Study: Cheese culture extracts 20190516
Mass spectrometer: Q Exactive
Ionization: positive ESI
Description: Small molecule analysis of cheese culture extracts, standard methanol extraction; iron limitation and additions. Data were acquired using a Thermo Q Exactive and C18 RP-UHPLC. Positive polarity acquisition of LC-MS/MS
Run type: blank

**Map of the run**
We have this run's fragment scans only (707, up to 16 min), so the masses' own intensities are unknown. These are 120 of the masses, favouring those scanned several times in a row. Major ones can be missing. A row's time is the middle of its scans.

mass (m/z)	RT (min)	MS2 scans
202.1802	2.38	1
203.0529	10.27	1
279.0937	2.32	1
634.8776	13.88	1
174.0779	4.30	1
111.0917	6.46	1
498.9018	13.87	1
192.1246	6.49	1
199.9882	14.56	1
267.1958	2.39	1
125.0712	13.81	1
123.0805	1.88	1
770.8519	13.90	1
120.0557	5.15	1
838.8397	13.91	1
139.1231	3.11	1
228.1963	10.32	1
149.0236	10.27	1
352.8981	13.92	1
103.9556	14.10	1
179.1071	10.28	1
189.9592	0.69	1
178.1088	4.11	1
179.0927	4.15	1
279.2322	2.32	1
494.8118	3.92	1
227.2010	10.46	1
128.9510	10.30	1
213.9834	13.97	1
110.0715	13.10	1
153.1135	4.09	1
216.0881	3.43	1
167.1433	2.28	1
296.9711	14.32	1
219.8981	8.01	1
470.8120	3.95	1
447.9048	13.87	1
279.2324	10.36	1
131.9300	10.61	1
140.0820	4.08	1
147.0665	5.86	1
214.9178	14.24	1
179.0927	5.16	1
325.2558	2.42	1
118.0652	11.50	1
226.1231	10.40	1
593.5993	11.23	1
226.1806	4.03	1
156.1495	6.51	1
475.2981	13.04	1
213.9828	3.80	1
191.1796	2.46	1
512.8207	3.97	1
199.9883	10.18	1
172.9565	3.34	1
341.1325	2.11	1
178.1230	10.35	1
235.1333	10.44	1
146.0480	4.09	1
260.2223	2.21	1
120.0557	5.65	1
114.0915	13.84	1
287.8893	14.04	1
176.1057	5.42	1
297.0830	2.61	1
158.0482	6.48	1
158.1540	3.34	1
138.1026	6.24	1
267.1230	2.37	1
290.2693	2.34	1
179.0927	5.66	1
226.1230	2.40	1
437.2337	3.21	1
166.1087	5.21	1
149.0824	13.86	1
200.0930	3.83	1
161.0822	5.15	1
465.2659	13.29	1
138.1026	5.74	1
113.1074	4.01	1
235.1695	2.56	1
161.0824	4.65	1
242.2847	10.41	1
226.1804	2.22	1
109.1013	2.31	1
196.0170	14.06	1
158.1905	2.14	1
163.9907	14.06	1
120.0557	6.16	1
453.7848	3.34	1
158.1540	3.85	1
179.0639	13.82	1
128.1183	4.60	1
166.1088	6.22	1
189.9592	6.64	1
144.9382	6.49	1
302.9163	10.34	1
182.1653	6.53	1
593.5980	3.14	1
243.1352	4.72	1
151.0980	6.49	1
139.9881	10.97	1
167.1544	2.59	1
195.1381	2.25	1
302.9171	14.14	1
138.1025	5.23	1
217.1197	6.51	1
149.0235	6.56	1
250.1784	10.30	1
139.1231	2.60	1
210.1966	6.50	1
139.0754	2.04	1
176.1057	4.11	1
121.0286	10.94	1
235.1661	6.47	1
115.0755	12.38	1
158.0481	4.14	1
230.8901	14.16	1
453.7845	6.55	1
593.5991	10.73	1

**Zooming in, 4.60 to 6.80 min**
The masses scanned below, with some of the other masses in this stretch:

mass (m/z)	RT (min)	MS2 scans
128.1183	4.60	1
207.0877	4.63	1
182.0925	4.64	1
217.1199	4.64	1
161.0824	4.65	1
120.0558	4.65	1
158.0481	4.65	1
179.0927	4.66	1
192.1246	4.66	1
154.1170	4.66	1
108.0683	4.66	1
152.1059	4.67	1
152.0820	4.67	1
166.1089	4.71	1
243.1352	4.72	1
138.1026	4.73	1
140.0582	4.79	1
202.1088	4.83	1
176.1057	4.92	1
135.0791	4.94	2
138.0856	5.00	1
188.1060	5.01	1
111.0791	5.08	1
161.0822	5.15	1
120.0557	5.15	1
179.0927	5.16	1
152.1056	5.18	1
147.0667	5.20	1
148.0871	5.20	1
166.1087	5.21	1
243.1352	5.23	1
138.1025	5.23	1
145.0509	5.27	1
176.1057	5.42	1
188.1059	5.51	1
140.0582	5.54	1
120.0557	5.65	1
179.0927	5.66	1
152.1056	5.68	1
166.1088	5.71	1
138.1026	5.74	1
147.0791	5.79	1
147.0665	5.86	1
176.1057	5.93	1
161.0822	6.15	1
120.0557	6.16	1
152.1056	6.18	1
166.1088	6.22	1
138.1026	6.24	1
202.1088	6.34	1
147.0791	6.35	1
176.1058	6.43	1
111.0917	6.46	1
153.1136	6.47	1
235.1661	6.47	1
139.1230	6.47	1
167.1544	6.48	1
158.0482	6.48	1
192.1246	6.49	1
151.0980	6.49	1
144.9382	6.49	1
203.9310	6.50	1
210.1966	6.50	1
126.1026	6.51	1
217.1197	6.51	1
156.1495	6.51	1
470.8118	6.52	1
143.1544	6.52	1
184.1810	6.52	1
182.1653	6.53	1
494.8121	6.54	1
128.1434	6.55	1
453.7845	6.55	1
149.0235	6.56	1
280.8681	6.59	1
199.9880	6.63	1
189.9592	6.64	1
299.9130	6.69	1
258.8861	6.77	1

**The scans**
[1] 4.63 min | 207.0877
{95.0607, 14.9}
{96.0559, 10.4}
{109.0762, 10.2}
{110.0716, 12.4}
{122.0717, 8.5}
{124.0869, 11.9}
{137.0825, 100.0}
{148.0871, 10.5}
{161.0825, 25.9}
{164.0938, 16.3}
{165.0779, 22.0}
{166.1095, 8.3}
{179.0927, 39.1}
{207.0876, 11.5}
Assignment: Composition C9H11N4O2+; not identified further. (p = 0.99).
Peak formulas, by exact mass: 207.0876 C9H11N4O2+ (precursor); 179.0927 C8H11N4O+ (loss of CO); 165.0779 C7H9N4O+ (loss of C2H2O); 161.0825 C8H9N4+ (loss of CH2O2); 148.0871 C8H10N3+ (loss of CHNO2); 137.0825 C6H9N4+ (loss of C3H2O2); 124.0869 C6H10N3+ (loss of C3HNO2); 122.0717 C6H8N3+ (loss of C3H3NO2); 110.0716 C5H8N3+ (loss of C4H3NO2); 109.0762 C6H9N2+ (loss of C3H2N2O2); 96.0559 C4H6N3+ (loss of C5H5NO2); 95.0607 C5H7N2+ (loss of C4H4N2O2)

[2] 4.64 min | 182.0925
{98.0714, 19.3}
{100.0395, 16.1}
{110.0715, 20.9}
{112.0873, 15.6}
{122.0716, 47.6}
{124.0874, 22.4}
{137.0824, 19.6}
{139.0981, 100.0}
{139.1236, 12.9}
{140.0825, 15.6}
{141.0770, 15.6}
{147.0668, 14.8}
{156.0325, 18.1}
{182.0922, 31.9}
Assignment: Ion C8H12N3O2+, likely [M+H]+ of C8H11N3O2; structure open. (p = 0.83).
Peak formulas, by exact mass: 182.0922 C8H12N3O2+ (precursor); 140.0825 C6H10N3O+ (loss of C2H2O); 124.0874 C6H10N3+ (loss of C2H2O2); 122.0716 C6H8N3+ (loss of C2H4O2); 112.0873 C5H10N3+ (loss of C3H2O2); 110.0715 C5H8N3+ (loss of C3H4O2); 100.0395 C4H6NO2+ (loss of C4H6N2); 98.0714 C4H8N3+ (loss of C4H4O2)

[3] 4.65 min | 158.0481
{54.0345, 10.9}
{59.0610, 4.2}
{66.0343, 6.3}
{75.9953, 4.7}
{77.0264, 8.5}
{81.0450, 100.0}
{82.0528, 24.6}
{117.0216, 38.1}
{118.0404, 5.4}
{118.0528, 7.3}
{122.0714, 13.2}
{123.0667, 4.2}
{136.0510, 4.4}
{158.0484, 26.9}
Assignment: Composition C6H9ClN3+; not identified further. (p = 1.00). Likely class: Diazines.
Peak formulas, by exact mass: 158.0484 C6H9ClN3+ (precursor); 122.0714 C6H8N3+ (loss of HCl); 117.0216 C4H6ClN2+ (loss of C2H3N); 81.0450 C4H5N2+ (loss of C2H4ClN); 75.9953 C2H3ClN+ (loss of C4H6N2); 66.0343 C4H4N+ (loss of C2H5ClN2); 59.0610 C2H7N2+ (loss of C4H2ClN); 54.0345 C3H4N+ (loss of C3H5ClN2)

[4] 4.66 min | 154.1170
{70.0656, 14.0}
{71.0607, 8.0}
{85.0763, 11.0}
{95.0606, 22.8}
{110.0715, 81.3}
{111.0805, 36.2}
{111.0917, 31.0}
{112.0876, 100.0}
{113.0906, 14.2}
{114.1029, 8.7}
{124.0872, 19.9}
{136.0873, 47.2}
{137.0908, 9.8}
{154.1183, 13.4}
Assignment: Composition C7H13N4+; not identified further. The selected precursor is its M+1 isotope peak. (p = 0.92)

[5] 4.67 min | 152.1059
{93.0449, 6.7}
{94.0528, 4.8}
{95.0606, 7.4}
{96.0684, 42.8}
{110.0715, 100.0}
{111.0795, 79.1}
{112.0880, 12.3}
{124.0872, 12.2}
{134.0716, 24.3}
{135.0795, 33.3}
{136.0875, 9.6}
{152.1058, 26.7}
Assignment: Losses from the precursor: NH3 to 135.0795. Small ions: 95.0606 C5H7N2+, 93.0449 C5H5N2+.

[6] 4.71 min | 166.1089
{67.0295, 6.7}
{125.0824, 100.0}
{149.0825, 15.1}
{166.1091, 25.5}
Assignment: Composition C7H12N5+; not identified further. (p = 1.00).
Peak formulas, by exact mass: 166.1091 C7H12N5+ (precursor); 149.0825 C7H9N4+ (loss of NH3); 125.0824 C5H9N4+ (loss of C2H3N); 67.0295 C3H3N2+ (loss of C4H9N3)

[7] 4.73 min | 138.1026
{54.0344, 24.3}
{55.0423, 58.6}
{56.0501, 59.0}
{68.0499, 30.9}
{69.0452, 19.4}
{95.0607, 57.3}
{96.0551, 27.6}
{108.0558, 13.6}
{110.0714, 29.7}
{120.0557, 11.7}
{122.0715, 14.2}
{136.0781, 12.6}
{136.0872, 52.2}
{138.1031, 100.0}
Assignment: Ion C7H12N3+, likely [M+H]+ of C7H11N3; structure open. (p = 0.75).
Peak formulas, by exact mass: 138.1031 C7H12N3+ (precursor); 122.0715 C6H8N3+ (loss of CH4); 110.0714 C5H8N3+ (loss of C2H4); 108.0558 C5H6N3+ (loss of C2H6); 96.0551 C4H6N3+ (loss of C3H6); 95.0607 C5H7N2+ (loss of C2H5N); 69.0452 C3H5N2+ (loss of C4H7N); 68.0499 C4H6N+ (loss of C3H6N2); 56.0501 C3H6N+ (loss of C4H6N2); 54.0344 C3H4N+ (loss of C4H8N2)

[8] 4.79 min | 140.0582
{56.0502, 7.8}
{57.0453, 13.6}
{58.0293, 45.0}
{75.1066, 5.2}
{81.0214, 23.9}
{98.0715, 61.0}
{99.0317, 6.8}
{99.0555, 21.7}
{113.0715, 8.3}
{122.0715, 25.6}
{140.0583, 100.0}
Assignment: Small ions: 99.0555 C4H7N2O+, 57.0453 C2H5N2+.

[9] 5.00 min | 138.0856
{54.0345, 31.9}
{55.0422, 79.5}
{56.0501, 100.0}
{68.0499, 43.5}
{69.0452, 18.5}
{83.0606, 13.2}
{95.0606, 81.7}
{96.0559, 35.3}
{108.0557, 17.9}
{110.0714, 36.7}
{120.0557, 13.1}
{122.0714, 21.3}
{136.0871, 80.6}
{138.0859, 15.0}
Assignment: No confident match or formula.

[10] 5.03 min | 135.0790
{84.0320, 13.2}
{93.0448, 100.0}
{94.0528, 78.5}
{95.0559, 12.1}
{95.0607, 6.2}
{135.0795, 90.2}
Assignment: Small ions: 95.0607 C5H7N2+, 93.0448 C5H5N2+.

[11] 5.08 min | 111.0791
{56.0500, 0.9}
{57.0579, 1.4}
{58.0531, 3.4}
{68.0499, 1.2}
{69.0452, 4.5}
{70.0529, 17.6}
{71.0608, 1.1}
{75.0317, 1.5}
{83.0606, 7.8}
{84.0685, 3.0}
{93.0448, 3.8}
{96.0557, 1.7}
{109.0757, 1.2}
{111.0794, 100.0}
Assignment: Losses from the precursor: HCN to 84.0685. Small ions: 96.0557 C4H6N3+, 83.0606 C4H7N2+, 71.0608 C3H7N2+, 69.0452 C3H5N2+, 68.0499 C4H6N+, 56.0500 C3H6N+.

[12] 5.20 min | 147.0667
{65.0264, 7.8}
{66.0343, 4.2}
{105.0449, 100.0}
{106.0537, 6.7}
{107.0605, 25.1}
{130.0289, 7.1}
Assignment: Composition C7H7N4+; not identified further. (p = 0.99).
Peak formulas, by exact mass: 107.0605 C6H7N2+ (loss of CN2); 105.0449 C6H5N2+ (loss of CH2N2); 66.0343 C4H4N+ (loss of C3H3N3)

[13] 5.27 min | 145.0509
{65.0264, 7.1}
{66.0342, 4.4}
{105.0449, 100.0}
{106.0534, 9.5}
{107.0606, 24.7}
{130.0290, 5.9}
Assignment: Ion C7H5N4+, likely [M+H]+ of C7H4N4; structure open. (p = 0.82).
Peak formulas, by exact mass: 105.0449 C6H5N2+ (loss of CN2)

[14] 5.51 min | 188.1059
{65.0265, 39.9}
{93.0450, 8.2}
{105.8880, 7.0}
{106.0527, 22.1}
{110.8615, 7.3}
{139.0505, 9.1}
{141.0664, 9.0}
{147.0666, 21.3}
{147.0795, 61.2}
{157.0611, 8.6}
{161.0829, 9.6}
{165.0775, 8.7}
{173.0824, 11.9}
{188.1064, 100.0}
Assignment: Unassigned.

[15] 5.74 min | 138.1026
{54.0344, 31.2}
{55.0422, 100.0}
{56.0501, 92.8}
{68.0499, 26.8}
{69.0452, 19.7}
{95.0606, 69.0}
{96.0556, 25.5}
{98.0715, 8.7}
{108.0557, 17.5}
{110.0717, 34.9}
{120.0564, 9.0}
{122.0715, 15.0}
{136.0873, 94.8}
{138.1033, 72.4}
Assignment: Composition C7H12N3+; not identified further. (p = 0.99).
Peak formulas, by exact mass: 138.1033 C7H12N3+ (precursor); 122.0715 C6H8N3+ (loss of CH4); 110.0717 C5H8N3+ (loss of C2H4); 108.0557 C5H6N3+ (loss of C2H6); 98.0715 C4H8N3+ (loss of C3H4); 96.0556 C4H6N3+ (loss of C3H6); 95.0606 C5H7N2+ (loss of C2H5N); 69.0452 C3H5N2+ (loss of C4H7N); 68.0499 C4H6N+ (loss of C3H6N2); 56.0501 C3H6N+ (loss of C4H6N2); 54.0344 C3H4N+ (loss of C4H8N2)

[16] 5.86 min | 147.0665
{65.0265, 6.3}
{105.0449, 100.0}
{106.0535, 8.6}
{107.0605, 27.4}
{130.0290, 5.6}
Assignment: Composition C7H7N4+; not identified further. (p = 0.99).
Peak formulas, by exact mass: 107.0605 C6H7N2+ (loss of CN2); 105.0449 C6H5N2+ (loss of CH2N2)

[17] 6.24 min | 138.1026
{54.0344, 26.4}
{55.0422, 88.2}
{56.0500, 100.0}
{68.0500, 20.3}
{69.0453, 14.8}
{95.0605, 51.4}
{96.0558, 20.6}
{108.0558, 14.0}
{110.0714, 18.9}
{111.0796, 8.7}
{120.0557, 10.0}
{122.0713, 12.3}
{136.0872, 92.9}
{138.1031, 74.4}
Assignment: Ion C7H12N3+, likely [M+H]+ of C7H11N3; structure open. (p = 0.75).
Peak formulas, by exact mass: 138.1031 C7H12N3+ (precursor); 122.0713 C6H8N3+ (loss of CH4); 110.0714 C5H8N3+ (loss of C2H4); 108.0558 C5H6N3+ (loss of C2H6); 96.0558 C4H6N3+ (loss of C3H6); 95.0605 C5H7N2+ (loss of C2H5N); 69.0453 C3H5N2+ (loss of C4H7N); 68.0500 C4H6N+ (loss of C3H6N2); 56.0500 C3H6N+ (loss of C4H6N2); 54.0344 C3H4N+ (loss of C4H8N2)

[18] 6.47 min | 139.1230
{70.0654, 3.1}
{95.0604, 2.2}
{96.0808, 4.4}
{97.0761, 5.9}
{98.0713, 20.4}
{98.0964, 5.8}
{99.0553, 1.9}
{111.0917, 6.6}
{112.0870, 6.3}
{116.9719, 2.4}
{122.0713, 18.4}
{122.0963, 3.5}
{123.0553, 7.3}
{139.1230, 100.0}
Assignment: Composition C8H15N2+; not identified further. Another ion of the same compound would help confirm this.

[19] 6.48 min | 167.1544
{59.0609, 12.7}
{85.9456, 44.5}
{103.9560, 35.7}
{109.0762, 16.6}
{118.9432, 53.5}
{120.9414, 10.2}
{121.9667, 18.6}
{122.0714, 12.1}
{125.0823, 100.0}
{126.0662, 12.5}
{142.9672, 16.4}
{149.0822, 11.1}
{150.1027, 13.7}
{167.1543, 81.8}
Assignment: Composition C10H19N2+; not identified further. Another ion of the same compound would help confirm this. Much of the strong signal is not assigned to this ion.

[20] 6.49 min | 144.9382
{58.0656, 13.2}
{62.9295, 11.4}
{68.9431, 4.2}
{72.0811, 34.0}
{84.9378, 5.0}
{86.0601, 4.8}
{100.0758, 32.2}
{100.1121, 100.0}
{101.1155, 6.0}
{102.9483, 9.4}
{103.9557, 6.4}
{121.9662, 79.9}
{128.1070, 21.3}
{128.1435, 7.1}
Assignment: No confident match or formula.

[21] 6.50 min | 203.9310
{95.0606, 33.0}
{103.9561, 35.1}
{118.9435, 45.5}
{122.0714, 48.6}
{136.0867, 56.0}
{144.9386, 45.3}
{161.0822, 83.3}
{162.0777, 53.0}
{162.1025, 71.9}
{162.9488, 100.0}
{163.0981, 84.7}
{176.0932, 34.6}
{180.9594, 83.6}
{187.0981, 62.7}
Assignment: Unknown.

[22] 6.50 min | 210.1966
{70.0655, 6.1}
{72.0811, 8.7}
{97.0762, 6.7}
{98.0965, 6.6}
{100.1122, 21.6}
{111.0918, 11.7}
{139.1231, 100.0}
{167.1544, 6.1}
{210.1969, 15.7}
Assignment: Composition C12H24N3+; not identified further. (p = 0.98).
Peak formulas, by exact mass: 210.1969 C12H24N3+ (precursor); 167.1544 C10H19N2+ (loss of C2H5N); 139.1231 C8H15N2+ (loss of C4H9N); 111.0918 C6H11N2+ (loss of C6H13N); 100.1122 C6H14N+ (loss of C6H10N2); 98.0965 C6H12N+ (loss of C6H12N2); 97.0762 C5H9N2+ (loss of C7H15N); 72.0811 C4H10N+ (loss of C8H14N2); 70.0655 C4H8N+ (loss of C8H16N2)

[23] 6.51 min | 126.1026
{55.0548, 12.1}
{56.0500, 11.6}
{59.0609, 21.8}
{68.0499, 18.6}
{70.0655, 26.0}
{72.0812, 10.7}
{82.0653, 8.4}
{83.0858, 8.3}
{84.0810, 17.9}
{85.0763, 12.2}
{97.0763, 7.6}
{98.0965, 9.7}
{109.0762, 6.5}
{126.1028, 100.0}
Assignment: Composition C6H12N3+; not identified further. (p = 0.99).
Peak formulas, by exact mass: 126.1028 C6H12N3+ (precursor); 109.0762 C6H9N2+ (loss of NH3); 97.0763 C5H9N2+ (loss of CH3N); 85.0763 C4H9N2+ (loss of C2H3N); 84.0810 C5H10N+ (loss of CH2N2); 82.0653 C5H8N+ (loss of CH4N2); 72.0812 C4H10N+ (loss of C2H2N2); 70.0655 C4H8N+ (loss of C2H4N2); 68.0499 C4H6N+ (loss of C2H6N2); 59.0609 C2H7N2+ (loss of C4H5N); 56.0500 C3H6N+ (loss of C3H6N2); 55.0548 C4H7+ (loss of C2H5N3)

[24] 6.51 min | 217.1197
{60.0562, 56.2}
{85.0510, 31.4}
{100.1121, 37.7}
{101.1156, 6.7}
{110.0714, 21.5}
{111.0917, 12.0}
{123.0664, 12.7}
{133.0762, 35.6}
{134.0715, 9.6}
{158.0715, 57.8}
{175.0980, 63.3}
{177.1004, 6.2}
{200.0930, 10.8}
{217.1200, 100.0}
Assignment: Ion C10H13N6+, likely [M+H]+ of C10H12N6; structure open. (p = 0.96).
Peak formulas, by exact mass: 217.1200 C10H13N6+ (precursor); 200.0930 C10H10N5+ (loss of NH3); 175.0980 C9H11N4+ (loss of CH2N2); 158.0715 C9H8N3+ (loss of CH5N3); 134.0715 C7H8N3+ (loss of C3H5N3); 133.0762 C8H9N2+ (loss of C2H4N4); 123.0664 C5H7N4+ (loss of C5H6N2); 111.0917 C6H11N2+ (loss of C4H2N4); 110.0714 C5H8N3+ (loss of C5H5N3)
Chance of each structure for C10H12N6 [M+H]+: 2-N-(4-methylphenyl)-1,3,5-triazine-2,4,6-triamine, Cc1ccc(Nc2nc(N)nc(N)n2)cc1: 10%; 2-N-(3-methylphenyl)-1,3,5-triazine-2,4,6-triamine, Cc1cccc(Nc2nc(N)nc(N)n2)c1: 4%; not listed: 86%

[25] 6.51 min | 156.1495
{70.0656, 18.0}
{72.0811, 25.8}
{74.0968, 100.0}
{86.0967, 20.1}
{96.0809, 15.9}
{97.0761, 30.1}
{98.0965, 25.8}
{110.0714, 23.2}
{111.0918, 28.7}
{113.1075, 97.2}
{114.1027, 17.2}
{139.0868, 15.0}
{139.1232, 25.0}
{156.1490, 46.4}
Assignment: Ion C8H18N3+, likely [M+H]+ of C8H17N3; structure open. (p = 0.84).
Peak formulas, by exact mass: 156.1490 C8H18N3+ (precursor); 139.1232 C8H15N2+ (loss of NH3); 114.1027 C5H12N3+ (loss of C3H6); 113.1075 C6H13N2+ (loss of C2H5N); 111.0918 C6H11N2+ (loss of C2H7N); 98.0965 C6H12N+ (loss of C2H6N2); 97.0761 C5H9N2+ (loss of C3H9N); 96.0809 C6H10N+ (loss of C2H8N2); 86.0967 C5H12N+ (loss of C3H6N2); 74.0968 C4H12N+ (loss of C4H6N2); 72.0811 C4H10N+ (loss of C4H8N2); 70.0656 C4H8N+ (loss of C4H10N2)

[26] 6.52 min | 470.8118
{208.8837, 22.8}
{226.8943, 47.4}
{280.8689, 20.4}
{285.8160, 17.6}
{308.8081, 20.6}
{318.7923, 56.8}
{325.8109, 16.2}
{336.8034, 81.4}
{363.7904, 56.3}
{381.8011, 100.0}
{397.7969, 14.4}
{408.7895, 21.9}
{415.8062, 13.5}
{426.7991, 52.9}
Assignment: Likely inorganic or metal-containing ion. (p = 0.80)

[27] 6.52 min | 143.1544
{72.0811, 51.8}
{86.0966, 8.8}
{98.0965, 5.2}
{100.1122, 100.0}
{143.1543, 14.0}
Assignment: Composition C8H19N2+; not identified further. (p = 0.99).
Peak formulas, by exact mass: 143.1543 C8H19N2+ (precursor); 100.1122 C6H14N+ (loss of C2H5N); 98.0965 C6H12N+ (loss of C2H7N); 86.0966 C5H12N+ (loss of C3H7N); 72.0811 C4H10N+ (loss of C4H9N)

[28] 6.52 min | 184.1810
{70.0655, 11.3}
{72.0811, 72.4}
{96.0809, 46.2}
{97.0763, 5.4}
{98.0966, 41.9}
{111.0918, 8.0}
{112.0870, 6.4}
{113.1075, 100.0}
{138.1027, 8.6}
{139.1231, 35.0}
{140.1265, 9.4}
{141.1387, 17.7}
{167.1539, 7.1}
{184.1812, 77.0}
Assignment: Composition C10H22N3+; not identified further. (p = 0.99).
Peak formulas, by exact mass: 184.1812 C10H22N3+ (precursor); 167.1539 C10H19N2+ (loss of NH3); 141.1387 C8H17N2+ (loss of C2H5N); 139.1231 C8H15N2+ (loss of C2H7N); 113.1075 C6H13N2+ (loss of C4H9N); 112.0870 C5H10N3+ (loss of C5H12); 111.0918 C6H11N2+ (loss of C4H11N); 98.0966 C6H12N+ (loss of C4H10N2); 97.0763 C5H9N2+ (loss of C5H13N); 96.0809 C6H10N+ (loss of C4H12N2); 72.0811 C4H10N+ (loss of C6H12N2); 70.0655 C4H8N+ (loss of C6H14N2)
Chance of each structure for C10H21N3 [M+H]+: N'-(3,4,5,6-tetrahydro-2H-azepin-7-yl)butane-1,4-diamine, NCCCCNC1=NCCCCC1: 21%; not listed: 79%

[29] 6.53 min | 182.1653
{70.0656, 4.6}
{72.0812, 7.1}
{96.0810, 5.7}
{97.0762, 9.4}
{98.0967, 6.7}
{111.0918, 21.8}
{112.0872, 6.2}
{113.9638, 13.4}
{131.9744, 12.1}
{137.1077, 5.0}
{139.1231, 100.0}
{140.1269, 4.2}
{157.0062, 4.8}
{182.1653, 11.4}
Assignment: Ion C10H20N3+, likely [M+H]+ of C10H19N3; structure open. (p = 0.78).
Peak formulas, by exact mass: 182.1653 C10H20N3+ (precursor); 139.1231 C8H15N2+ (loss of C2H5N); 137.1077 C8H13N2+ (loss of C2H7N); 112.0872 C5H10N3+ (loss of C5H10); 111.0918 C6H11N2+ (loss of C4H9N); 98.0967 C6H12N+ (loss of C4H8N2); 97.0762 C5H9N2+ (loss of C5H11N); 96.0810 C6H10N+ (loss of C4H10N2); 72.0812 C4H10N+ (loss of C6H10N2); 70.0656 C4H8N+ (loss of C6H12N2)

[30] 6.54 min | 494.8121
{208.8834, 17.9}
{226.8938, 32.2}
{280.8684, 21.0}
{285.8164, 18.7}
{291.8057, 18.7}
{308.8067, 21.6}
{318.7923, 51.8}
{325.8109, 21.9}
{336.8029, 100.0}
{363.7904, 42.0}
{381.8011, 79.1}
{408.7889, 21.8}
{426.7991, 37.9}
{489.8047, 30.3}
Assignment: Likely inorganic or metal-containing ion. (p = 0.80)

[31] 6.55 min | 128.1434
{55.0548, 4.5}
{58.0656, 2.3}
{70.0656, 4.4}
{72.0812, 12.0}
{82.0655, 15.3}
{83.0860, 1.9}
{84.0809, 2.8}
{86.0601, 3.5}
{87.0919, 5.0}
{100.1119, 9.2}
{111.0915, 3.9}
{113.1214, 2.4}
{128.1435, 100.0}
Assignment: Composition C8H18N+; not identified further. (p = 0.99).
Peak formulas, by exact mass: 128.1435 C8H18N+ (precursor); 100.1119 C6H14N+ (loss of C2H4); 84.0809 C5H10N+ (loss of C3H8); 83.0860 C6H11+ (loss of C2H7N); 72.0812 C4H10N+ (loss of C4H8); 70.0656 C4H8N+ (loss of C4H10); 58.0656 C3H8N+ (loss of C5H10); 55.0548 C4H7+ (loss of C4H11N)

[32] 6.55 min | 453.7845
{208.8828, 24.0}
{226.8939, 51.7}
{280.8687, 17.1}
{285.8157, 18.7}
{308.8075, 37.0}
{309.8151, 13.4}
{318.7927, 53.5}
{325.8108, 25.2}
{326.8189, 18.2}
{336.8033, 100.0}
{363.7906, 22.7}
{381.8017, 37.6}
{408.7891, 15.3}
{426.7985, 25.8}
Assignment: Likely inorganic or metal-containing ion. (p = 0.80)

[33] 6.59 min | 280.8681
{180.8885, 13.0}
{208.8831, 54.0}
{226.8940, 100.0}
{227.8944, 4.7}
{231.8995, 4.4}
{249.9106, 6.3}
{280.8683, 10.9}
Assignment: Likely inorganic or metal-containing ion. (p = 0.80)

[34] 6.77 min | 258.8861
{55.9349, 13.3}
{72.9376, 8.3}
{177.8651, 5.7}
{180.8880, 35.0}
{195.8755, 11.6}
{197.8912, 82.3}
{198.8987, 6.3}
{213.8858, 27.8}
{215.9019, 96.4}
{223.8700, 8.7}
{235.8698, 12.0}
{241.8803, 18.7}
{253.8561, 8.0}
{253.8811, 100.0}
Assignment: Likely inorganic or metal-containing ion. (p = 0.80)

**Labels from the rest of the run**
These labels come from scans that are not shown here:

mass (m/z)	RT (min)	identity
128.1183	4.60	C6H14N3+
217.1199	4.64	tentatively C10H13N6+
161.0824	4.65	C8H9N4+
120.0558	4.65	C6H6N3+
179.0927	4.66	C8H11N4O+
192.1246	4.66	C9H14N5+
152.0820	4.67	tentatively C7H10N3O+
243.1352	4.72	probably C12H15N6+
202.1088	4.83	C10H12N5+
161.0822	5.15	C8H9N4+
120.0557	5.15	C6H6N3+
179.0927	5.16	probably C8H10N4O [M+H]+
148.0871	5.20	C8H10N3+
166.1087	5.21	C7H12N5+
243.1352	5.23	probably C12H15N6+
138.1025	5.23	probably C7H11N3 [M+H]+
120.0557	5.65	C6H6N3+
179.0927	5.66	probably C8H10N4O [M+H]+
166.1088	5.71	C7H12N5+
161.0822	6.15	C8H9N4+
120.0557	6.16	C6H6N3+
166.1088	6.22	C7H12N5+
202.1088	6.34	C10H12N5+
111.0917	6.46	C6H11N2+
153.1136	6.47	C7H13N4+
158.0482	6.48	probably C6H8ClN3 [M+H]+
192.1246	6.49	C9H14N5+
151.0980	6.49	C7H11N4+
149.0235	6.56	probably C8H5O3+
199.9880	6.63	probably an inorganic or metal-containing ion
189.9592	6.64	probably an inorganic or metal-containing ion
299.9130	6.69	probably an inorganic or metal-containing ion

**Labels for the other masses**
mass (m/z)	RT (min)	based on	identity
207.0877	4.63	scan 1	C9H11N4O2+
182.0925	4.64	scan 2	probably C8H11N3O2 [M+H]+
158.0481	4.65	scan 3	C6H9ClN3+
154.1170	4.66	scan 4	perhaps an isotope peak of C7H13N4+
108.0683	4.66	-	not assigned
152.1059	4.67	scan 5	not assigned
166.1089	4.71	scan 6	C7H12N5+
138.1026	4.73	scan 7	probably C7H11N3 [M+H]+
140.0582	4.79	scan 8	not assigned
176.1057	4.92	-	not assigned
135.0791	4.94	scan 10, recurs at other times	not assigned (perhaps background, or a peak's tail)
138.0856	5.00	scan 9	not assigned
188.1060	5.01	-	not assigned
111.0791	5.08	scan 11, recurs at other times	not assigned (perhaps background, or a peak's tail)
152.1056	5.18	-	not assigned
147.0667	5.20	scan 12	C7H7N4+
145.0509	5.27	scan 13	probably C7H4N4 [M+H]+
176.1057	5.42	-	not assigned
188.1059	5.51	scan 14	not assigned
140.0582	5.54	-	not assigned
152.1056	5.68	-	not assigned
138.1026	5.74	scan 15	C7H12N3+
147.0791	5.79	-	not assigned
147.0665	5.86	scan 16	C7H7N4+
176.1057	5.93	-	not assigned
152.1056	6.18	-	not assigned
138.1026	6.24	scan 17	probably C7H11N3 [M+H]+
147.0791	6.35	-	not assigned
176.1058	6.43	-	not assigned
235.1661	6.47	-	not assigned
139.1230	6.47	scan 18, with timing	probably [M+H-NH3]+ of the molecule that gives 156.1495 (C8H17N3)
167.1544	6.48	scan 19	probably C10H19N2+ (the spectrum may be mixed)
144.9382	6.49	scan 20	not assigned
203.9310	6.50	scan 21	not assigned
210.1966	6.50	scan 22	C12H24N3+
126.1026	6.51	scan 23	C6H12N3+
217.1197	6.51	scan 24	probably C10H12N6 [M+H]+
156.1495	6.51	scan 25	probably C8H17N3 [M+H]+
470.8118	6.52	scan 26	probably an inorganic or metal-containing ion
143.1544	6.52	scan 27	C8H19N2+
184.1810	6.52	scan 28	C10H22N3+
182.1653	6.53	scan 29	probably C10H19N3 [M+H]+
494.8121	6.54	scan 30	probably an inorganic or metal-containing ion
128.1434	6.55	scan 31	C8H18N+
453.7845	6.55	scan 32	probably an inorganic or metal-containing ion
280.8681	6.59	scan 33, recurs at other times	probably an inorganic or metal-containing ion (perhaps background, or a peak's tail)
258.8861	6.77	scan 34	probably an inorganic or metal-containing ion

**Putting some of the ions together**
- At 6.51 min, 2 masses probably come from one molecule, C8H17N3: 156.1495 [M+H]+ and 139.1230 [M+H-NH3]+.